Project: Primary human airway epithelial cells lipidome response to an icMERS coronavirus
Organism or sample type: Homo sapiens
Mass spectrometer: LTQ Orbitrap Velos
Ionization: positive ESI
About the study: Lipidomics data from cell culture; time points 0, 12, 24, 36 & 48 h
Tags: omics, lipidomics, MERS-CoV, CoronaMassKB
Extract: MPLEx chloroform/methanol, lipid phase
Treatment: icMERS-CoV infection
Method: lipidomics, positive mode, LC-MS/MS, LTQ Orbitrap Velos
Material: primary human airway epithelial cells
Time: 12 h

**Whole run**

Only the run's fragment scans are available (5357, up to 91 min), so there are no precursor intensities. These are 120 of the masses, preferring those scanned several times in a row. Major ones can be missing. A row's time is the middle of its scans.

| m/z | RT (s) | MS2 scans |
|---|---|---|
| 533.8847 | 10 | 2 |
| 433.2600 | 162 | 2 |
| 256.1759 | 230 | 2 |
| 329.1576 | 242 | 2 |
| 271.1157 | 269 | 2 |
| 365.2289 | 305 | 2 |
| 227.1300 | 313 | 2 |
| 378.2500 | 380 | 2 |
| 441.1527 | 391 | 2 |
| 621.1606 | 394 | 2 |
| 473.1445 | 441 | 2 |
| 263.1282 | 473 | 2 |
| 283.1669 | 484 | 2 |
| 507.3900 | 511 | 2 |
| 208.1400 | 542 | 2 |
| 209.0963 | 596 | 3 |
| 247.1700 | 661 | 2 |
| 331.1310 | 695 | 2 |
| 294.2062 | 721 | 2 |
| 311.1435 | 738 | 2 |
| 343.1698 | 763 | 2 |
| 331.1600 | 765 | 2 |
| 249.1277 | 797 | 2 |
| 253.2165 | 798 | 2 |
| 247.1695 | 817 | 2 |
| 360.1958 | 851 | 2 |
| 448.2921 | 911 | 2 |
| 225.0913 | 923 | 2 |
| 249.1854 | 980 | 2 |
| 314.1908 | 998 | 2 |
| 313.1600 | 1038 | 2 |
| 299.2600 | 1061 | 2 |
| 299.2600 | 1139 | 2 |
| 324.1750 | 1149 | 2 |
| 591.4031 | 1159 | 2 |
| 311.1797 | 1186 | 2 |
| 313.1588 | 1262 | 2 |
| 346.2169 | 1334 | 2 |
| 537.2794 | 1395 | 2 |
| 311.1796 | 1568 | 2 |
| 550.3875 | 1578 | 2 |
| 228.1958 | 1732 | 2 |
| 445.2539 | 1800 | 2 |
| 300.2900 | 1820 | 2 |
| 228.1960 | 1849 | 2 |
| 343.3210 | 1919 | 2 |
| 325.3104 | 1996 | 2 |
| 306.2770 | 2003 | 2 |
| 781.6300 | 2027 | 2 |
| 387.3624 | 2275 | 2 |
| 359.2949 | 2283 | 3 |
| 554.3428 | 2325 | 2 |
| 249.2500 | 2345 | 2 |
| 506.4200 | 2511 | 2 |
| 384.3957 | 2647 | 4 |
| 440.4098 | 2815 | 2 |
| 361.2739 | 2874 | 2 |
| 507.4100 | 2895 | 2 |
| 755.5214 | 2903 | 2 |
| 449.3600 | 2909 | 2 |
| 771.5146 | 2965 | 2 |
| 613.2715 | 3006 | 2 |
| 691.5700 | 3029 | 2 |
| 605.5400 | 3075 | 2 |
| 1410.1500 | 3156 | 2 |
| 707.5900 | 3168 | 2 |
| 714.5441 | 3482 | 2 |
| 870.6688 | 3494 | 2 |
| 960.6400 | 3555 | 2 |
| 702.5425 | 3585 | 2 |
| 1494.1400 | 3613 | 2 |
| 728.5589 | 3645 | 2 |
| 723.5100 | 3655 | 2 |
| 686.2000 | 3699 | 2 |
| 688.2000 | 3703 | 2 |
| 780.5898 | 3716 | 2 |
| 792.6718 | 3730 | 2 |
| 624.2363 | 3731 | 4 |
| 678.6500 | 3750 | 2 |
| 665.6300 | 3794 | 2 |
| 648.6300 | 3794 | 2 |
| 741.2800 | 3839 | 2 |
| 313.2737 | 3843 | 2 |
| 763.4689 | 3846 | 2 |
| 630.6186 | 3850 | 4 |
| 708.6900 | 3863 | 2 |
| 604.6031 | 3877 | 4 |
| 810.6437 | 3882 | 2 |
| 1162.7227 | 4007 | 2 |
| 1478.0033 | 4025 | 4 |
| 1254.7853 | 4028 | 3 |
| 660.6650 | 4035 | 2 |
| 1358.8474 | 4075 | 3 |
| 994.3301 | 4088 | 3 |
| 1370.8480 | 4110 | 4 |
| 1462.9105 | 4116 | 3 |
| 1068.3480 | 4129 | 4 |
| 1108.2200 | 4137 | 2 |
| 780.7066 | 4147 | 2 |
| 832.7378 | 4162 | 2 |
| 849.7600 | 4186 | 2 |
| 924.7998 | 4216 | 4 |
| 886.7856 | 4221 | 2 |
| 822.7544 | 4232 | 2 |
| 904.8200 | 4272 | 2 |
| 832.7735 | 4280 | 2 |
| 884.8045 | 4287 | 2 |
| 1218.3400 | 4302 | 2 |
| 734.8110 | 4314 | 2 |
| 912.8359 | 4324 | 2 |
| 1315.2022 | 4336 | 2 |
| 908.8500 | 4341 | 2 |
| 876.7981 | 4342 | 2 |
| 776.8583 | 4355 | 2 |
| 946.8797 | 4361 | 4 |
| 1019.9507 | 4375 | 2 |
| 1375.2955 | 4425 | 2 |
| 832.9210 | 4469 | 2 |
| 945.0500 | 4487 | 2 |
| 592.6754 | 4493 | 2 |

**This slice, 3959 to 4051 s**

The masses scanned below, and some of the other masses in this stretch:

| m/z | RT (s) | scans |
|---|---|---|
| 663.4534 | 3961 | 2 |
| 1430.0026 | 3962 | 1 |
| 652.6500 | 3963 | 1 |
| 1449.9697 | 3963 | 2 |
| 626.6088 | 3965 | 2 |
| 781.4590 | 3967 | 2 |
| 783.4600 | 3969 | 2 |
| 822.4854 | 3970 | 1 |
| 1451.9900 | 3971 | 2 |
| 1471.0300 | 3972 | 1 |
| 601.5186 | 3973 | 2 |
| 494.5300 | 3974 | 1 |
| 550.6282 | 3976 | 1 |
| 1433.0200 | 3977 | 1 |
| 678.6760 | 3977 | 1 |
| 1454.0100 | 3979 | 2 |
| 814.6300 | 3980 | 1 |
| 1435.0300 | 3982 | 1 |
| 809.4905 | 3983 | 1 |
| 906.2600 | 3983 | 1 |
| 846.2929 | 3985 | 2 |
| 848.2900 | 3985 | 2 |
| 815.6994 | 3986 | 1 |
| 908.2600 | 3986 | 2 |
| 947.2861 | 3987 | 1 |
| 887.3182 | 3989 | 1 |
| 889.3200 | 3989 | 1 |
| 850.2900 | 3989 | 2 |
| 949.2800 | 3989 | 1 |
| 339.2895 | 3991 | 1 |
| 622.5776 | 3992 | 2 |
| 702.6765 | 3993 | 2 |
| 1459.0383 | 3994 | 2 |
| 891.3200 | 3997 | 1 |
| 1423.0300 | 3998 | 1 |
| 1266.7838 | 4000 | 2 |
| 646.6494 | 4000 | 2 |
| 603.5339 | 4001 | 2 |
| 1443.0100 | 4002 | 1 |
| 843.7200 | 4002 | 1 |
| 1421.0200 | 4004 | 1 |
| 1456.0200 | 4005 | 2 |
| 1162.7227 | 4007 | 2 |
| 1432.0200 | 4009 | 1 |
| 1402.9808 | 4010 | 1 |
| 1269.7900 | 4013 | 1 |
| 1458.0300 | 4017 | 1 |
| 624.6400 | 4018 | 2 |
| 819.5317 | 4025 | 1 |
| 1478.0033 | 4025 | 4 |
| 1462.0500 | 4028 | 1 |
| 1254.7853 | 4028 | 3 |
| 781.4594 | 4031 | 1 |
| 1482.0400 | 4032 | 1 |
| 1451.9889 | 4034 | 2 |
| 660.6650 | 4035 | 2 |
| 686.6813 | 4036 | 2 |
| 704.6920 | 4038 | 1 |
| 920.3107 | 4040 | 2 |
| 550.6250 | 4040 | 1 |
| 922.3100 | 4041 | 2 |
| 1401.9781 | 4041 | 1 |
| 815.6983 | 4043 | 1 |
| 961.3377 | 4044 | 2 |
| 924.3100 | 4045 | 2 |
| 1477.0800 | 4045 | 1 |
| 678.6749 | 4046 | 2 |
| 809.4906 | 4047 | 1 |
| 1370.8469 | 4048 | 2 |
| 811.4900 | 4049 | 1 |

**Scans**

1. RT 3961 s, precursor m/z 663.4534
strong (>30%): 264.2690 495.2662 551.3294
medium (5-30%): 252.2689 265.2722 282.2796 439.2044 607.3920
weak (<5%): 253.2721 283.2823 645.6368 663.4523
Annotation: Likely Tris(2,4-di-tert-butylphenyl)phosphate, CC(C)(C)c1ccc(OP(=O)(Oc2ccc(C(C)(C)C)cc2C(C)(C)C)Oc2ccc(C(C)(C)C)cc2C(C)(C)C)c(C(C)(C)C)c1 (C42H63O4P, [M+H]+). Likely class: Organic phosphoric acids and derivatives.
Peak assignments:
- 439.2044 = C26H32O4P+
- 495.2662 = C30H40O4P+
- 551.3294 = C34H48O4P+
- 607.3920 = C38H56O4P+
- 663.4523 = C42H64O4P+ (precursor)
Ranked candidates for C42H63O4P [M+H]+:
- Tris(2,4-di-tert-butylphenyl)phosphate, CC(C)(C)c1ccc(OP(=O)(Oc2ccc(C(C)(C)C)cc2C(C)(C)C)Oc2ccc(C(C)(C)C)cc2C(C)(C)C)c(C(C)(C)C)c1 (77%)
- tris(3,5-ditert-butylphenyl) phosphate, CC(C)(C)c1cc(OP(=O)(Oc2cc(C(C)(C)C)cc(C(C)(C)C)c2)Oc2cc(C(C)(C)C)cc(C(C)(C)C)c2)cc(C(C)(C)C)c1 (4%)
- not listed (19%)

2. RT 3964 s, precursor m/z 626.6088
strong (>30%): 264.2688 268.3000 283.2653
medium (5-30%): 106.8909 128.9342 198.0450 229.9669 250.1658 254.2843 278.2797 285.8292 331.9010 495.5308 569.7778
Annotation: Ion formula probably C39H80NO4+.

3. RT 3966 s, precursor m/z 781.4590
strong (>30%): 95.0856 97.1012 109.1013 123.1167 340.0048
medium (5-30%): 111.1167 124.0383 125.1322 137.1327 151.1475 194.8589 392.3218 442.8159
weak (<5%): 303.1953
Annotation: Small ions: 151.1475 C11H19+, 137.1327 C10H17+, 125.1322 C9H17+, 123.1167 C9H15+, 111.1167 C8H15+, 109.1013 C8H13+, 97.1012 C7H13+, 95.0856 C7H11+.

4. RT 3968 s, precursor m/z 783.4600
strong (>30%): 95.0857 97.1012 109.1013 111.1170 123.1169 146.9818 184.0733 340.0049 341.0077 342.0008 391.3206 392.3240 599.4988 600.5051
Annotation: Small ions: 123.1169 C9H15+, 111.1170 C8H15+, 109.1013 C8H13+, 97.1012 C7H13+, 95.0857 C7H11+.

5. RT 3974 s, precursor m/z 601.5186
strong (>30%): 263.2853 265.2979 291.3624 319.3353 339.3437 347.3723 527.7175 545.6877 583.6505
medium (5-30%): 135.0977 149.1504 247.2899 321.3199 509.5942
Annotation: Ion formula probably C39H69O4+.

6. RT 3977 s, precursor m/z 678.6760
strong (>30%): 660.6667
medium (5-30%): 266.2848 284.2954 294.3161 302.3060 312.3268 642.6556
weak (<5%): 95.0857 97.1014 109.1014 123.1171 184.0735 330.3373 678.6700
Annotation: Likely formula C44H87NO3 ([M+H]+, ion C44H88NO3+). Likely class: Sphingolipids.
Peak assignments:
- 95.0857 = C7H11+
- 266.2848 = C18H36N+
- 284.2954 = C18H38NO+
- 294.3161 = C20H40N+
- 302.3060 = C18H40NO2+
- 312.3268 = C20H42NO+
- 642.6556 = C44H84NO+
- 660.6667 = C44H86NO2+
- 678.6700 = C44H88NO3+ (precursor)

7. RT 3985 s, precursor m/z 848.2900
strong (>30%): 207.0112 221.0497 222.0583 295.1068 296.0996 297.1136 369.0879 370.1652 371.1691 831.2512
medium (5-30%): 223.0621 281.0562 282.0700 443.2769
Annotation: Likely siloxane background ion. This scan alone may not settle the call.

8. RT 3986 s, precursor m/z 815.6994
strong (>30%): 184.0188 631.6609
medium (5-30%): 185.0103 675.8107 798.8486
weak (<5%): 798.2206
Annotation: Ion formula probably C47H96N2O6P+.

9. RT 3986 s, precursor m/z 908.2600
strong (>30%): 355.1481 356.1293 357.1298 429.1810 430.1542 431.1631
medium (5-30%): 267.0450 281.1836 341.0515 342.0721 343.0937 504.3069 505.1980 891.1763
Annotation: Likely siloxane background ion. This scan alone may not settle the call.

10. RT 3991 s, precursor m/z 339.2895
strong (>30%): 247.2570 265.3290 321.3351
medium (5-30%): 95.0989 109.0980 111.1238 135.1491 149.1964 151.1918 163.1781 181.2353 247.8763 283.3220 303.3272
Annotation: Ion formula C21H39O3+; adduct and structure open. This scan alone may not settle the call. Some main peaks are unassigned, so the spectrum may be mixed.

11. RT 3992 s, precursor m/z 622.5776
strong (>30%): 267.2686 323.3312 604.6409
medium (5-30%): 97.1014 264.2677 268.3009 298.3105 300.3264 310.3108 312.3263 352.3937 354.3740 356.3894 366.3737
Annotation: Ion formula probably C39H76NO4+.
Peak assignments:
- 97.1014 = C7H13+
- 264.2677 = C18H34N+
- 267.2686 = C18H35O+
- 268.3009 = C18H38N+
- 298.3105 = C19H40NO+
- 300.3264 = C19H42NO+
- 310.3108 = C20H40NO+
- 312.3263 = C20H42NO+
- 323.3312 = C22H43O+
- 352.3937 = C24H50N+
- 354.3740 = C23H48NO+
- 356.3894 = C23H50NO+
- 366.3737 = C24H48NO+

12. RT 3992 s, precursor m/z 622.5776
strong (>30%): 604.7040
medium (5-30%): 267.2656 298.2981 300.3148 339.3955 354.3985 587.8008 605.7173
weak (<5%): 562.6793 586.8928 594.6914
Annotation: Ion formula probably C39H76NO4+. This scan alone may not settle the call.

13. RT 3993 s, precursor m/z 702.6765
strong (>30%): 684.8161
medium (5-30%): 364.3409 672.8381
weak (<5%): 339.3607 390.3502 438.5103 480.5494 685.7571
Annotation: Ion formula C46H88NO3+; adduct and structure open. This scan alone may not settle the call. Some main peaks are unassigned, so the spectrum may be mixed.

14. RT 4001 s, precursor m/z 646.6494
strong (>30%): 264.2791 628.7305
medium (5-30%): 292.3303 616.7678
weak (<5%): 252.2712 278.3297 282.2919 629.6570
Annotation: Ion formula C43H84NO2+; adduct and structure open. This scan alone may not settle the call. Some main peaks are unassigned, so the spectrum may be mixed.

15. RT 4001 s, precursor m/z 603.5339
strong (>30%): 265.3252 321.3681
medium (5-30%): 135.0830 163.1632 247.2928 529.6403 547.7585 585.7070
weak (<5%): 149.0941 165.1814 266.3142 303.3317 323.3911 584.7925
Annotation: Ion formula C39H71O4+; adduct and structure open. This scan alone may not settle the call.

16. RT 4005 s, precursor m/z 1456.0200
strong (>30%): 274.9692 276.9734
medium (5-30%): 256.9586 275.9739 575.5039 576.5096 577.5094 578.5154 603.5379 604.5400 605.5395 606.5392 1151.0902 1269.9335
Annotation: Ion formula probably C81H149O17P2+. Another ion of the same compound would help confirm this.

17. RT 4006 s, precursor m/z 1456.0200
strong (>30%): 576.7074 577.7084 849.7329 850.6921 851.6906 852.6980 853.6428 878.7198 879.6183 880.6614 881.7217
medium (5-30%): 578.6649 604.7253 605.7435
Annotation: Ion formula probably C81H149O17P2+. Another ion of the same compound would help confirm this. Some main peaks are unassigned, so the spectrum may be mixed.

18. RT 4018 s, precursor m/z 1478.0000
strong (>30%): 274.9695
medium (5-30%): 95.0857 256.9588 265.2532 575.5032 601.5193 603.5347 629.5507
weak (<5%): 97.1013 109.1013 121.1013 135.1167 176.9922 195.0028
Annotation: A weak lead: CL 72:5, C81H148O17P2, [M+Na]+.
Peak assignments:
- 95.0857 = C7H11+
- 121.1013 = C9H13+
- 256.9588 = C3H8NaO8P2+
- 265.2532 = C18H33O+
- 274.9695 = C3H10NaO9P2+

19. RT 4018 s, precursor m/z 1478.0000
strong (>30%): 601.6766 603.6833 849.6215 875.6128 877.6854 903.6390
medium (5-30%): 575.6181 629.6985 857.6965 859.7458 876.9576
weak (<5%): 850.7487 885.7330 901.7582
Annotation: Ion formula probably C81H148NaO17P2+. This scan alone may not settle the call. Some main peaks are unassigned, so the spectrum may be mixed.

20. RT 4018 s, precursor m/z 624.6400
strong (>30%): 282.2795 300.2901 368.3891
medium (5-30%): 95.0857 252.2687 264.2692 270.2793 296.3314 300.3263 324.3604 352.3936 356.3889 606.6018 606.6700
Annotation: Small ions: 95.0857 C7H11+.

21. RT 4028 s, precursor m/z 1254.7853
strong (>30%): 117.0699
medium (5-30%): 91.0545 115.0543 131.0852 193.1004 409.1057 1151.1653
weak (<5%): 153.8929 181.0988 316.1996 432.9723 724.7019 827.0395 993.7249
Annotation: Small ions: 131.0852 C10H11+, 117.0699 C9H9+, 115.0543 C9H7+, 91.0545 C7H7+. Often a marker: 91.0545 (benzyl or tropylium); isomers are possible.

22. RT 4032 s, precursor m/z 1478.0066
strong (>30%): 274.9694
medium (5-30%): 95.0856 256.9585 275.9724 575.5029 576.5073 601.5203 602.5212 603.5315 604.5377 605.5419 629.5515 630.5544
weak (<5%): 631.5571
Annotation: A weak lead: CL 72:5, C81H148O17P2, [M+Na]+. This scan alone may not settle the call.
Peak assignments:
- 95.0856 = C7H11+
- 256.9585 = C3H8NaO8P2+
- 274.9694 = C3H10NaO9P2+

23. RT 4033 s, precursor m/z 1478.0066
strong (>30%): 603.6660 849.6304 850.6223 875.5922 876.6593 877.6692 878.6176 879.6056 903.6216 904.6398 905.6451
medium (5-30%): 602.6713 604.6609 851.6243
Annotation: Ion formula probably C81H148NaO17P2+. This scan alone may not settle the call. Some main peaks are unassigned, so the spectrum may be mixed.

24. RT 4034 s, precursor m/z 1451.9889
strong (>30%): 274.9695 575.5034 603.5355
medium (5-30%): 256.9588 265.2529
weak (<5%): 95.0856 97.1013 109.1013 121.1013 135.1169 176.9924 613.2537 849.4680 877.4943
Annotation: Likely formula C79H146O17P2 ([M+Na]+, ion C79H146NaO17P2+). Likely class: Glycerophospholipids.
Peak assignments:
- 95.0856 = C7H11+
- 135.1169 = C10H15+
- 256.9588 = C3H8NaO8P2+
- 265.2529 = C18H33O+
- 274.9695 = C3H10NaO9P2+

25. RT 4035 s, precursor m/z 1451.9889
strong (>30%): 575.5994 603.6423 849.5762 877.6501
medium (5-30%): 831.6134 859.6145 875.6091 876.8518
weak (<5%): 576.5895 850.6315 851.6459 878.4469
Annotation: Ion formula probably C79H146NaO17P2+. This scan alone may not settle the call. Some main peaks are unassigned, so the spectrum may be mixed.

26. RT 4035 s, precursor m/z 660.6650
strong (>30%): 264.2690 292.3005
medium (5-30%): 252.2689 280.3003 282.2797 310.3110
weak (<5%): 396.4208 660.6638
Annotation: ceramide; Cer 44:1;O2; C44H87NO3; [M+H-H2O]+.
Peak assignments:
- 252.2689 = C17H34N+
- 264.2690 = C18H34N+
- 280.3003 = C19H38N+
- 282.2797 = C18H36NO+
- 292.3005 = C20H38N+
- 310.3110 = C20H40NO+
- 660.6638 = C44H86NO2+ (precursor)

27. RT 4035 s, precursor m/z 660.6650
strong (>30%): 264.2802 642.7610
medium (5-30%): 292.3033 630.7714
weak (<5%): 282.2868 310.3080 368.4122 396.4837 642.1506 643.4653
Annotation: Ion formula C44H86NO2+; adduct and structure open. This scan alone may not settle the call. Some main peaks are unassigned, so the spectrum may be mixed.

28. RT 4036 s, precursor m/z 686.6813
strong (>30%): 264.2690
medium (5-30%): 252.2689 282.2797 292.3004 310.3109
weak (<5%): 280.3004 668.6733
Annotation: Cer 18:1;O2/28:1, C46H89NO3, [M+H-H2O]+; ceramide by its class-specific fragments.
Peak assignments:
- 252.2689 = C17H34N+
- 264.2690 = C18H34N+
- 282.2797 = C18H36NO+
- 292.3004 = C20H38N+
- 310.3109 = C20H40NO+

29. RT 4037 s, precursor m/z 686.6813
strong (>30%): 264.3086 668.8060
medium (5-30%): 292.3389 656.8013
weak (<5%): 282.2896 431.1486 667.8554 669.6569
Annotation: Ion formula probably C46H88NO2+. Some main peaks are unassigned, so the spectrum may be mixed.

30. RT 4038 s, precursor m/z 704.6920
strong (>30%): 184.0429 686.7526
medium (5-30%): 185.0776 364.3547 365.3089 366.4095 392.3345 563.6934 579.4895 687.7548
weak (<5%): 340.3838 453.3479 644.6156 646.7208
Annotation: Ion formula probably C46H90NO3+. Another ion of the same compound would help confirm this. Some main peaks are unassigned, so the spectrum may be mixed.

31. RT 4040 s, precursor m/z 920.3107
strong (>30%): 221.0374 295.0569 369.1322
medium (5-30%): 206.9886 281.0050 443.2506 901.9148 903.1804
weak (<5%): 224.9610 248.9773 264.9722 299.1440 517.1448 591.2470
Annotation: Likely siloxane background ion. This scan alone may not settle the call.

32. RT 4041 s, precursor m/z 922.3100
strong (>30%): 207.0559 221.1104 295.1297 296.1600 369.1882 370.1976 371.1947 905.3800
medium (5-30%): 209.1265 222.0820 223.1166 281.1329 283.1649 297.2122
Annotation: Likely siloxane background ion. This scan alone may not settle the call.

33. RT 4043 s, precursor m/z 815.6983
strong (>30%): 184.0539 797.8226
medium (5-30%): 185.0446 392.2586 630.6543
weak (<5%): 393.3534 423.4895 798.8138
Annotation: Ion formula probably C47H96N2O6P+.

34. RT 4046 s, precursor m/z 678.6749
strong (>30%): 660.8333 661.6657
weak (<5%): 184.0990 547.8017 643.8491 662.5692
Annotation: Ion formula probably C44H88NO3+. This scan alone may not settle the call. Some main peaks are unassigned, so the spectrum may be mixed.

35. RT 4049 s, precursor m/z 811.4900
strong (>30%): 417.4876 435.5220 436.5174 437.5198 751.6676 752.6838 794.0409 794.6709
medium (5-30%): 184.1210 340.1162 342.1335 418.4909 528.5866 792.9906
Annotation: Ion formula probably C42H77KO10P+. Another ion of the same compound would help confirm this. Some main peaks are unassigned, so the spectrum may be mixed.

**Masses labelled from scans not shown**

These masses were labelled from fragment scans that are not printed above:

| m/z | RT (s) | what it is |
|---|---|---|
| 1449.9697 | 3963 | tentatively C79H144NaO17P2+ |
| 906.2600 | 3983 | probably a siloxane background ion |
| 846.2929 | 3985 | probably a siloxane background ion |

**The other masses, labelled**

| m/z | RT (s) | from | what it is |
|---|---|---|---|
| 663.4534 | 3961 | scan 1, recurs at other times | likely Tris(2,4-di-tert-butylphenyl)phosphate, C42H63O4P [M+H]+, usually a lab contaminant (perhaps background, or a peak's tail) |
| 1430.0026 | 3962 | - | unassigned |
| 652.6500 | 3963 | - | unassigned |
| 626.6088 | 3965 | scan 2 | tentatively C39H80NO4+ |
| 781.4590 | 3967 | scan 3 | unassigned |
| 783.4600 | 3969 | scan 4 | unassigned |
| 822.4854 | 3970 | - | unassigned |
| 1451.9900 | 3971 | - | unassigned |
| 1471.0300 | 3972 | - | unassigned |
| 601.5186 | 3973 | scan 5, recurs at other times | tentatively C39H69O4+ (perhaps background, or a peak's tail) |
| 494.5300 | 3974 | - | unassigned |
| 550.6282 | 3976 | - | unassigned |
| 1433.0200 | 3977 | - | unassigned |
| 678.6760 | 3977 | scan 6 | probably C44H87NO3 [M+H]+ |
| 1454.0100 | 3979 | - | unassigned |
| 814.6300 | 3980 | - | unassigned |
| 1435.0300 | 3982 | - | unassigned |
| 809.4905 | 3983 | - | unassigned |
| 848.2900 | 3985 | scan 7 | probably a siloxane background ion |
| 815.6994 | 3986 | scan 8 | tentatively C47H96N2O6P+ |
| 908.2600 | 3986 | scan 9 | probably a siloxane background ion |
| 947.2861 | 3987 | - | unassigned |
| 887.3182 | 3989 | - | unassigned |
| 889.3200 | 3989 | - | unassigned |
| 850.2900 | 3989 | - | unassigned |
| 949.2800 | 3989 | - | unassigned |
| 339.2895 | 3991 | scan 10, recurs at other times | probably C21H39O3+ (the spectrum may be mixed) (perhaps background, or a peak's tail) |
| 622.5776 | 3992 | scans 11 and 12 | tentatively C39H76NO4+ |
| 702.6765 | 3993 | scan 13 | probably C46H88NO3+ (the spectrum may be mixed) |
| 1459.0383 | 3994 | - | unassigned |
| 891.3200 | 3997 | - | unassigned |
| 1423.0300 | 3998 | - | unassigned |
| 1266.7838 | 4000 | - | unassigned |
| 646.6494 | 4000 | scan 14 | probably C43H84NO2+ (the spectrum may be mixed) |
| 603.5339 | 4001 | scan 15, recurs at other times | probably C39H71O4+ (perhaps background, or a peak's tail) |
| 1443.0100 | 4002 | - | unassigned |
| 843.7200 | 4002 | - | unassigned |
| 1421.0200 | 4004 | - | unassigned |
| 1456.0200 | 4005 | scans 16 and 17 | tentatively C81H149O17P2+ |
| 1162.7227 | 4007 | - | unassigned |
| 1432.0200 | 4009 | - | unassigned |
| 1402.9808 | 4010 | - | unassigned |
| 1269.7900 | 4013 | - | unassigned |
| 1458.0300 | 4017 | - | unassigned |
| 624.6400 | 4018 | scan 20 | unassigned |
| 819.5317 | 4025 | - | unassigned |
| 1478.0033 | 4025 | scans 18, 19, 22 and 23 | tentatively CL 72:5, C81H148O17P2 [M+Na]+ |
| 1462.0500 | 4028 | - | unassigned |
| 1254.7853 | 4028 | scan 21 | unassigned |
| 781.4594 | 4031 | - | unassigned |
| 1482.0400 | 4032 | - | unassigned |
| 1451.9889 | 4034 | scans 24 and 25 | probably C79H146O17P2 [M+Na]+ |
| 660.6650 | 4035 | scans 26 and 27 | Cer 44:1;O2, C44H87NO3 [M+H-H2O]+ |
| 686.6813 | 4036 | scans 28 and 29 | Cer 18:1;O2/28:1, C46H89NO3 [M+H-H2O]+ |
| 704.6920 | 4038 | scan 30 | tentatively C46H90NO3+ (the spectrum may be mixed) |
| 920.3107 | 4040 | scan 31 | probably a siloxane background ion |
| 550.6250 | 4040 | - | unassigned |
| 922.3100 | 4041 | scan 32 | probably a siloxane background ion |
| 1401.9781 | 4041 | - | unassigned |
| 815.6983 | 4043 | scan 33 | tentatively C47H96N2O6P+ |
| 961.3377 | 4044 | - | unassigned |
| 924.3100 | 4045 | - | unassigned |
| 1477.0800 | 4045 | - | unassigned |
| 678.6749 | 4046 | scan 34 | tentatively C44H88NO3+ (the spectrum may be mixed) |
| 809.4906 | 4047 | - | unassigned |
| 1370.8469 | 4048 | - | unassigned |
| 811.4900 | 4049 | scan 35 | tentatively C42H77KO10P+ (the spectrum may be mixed) |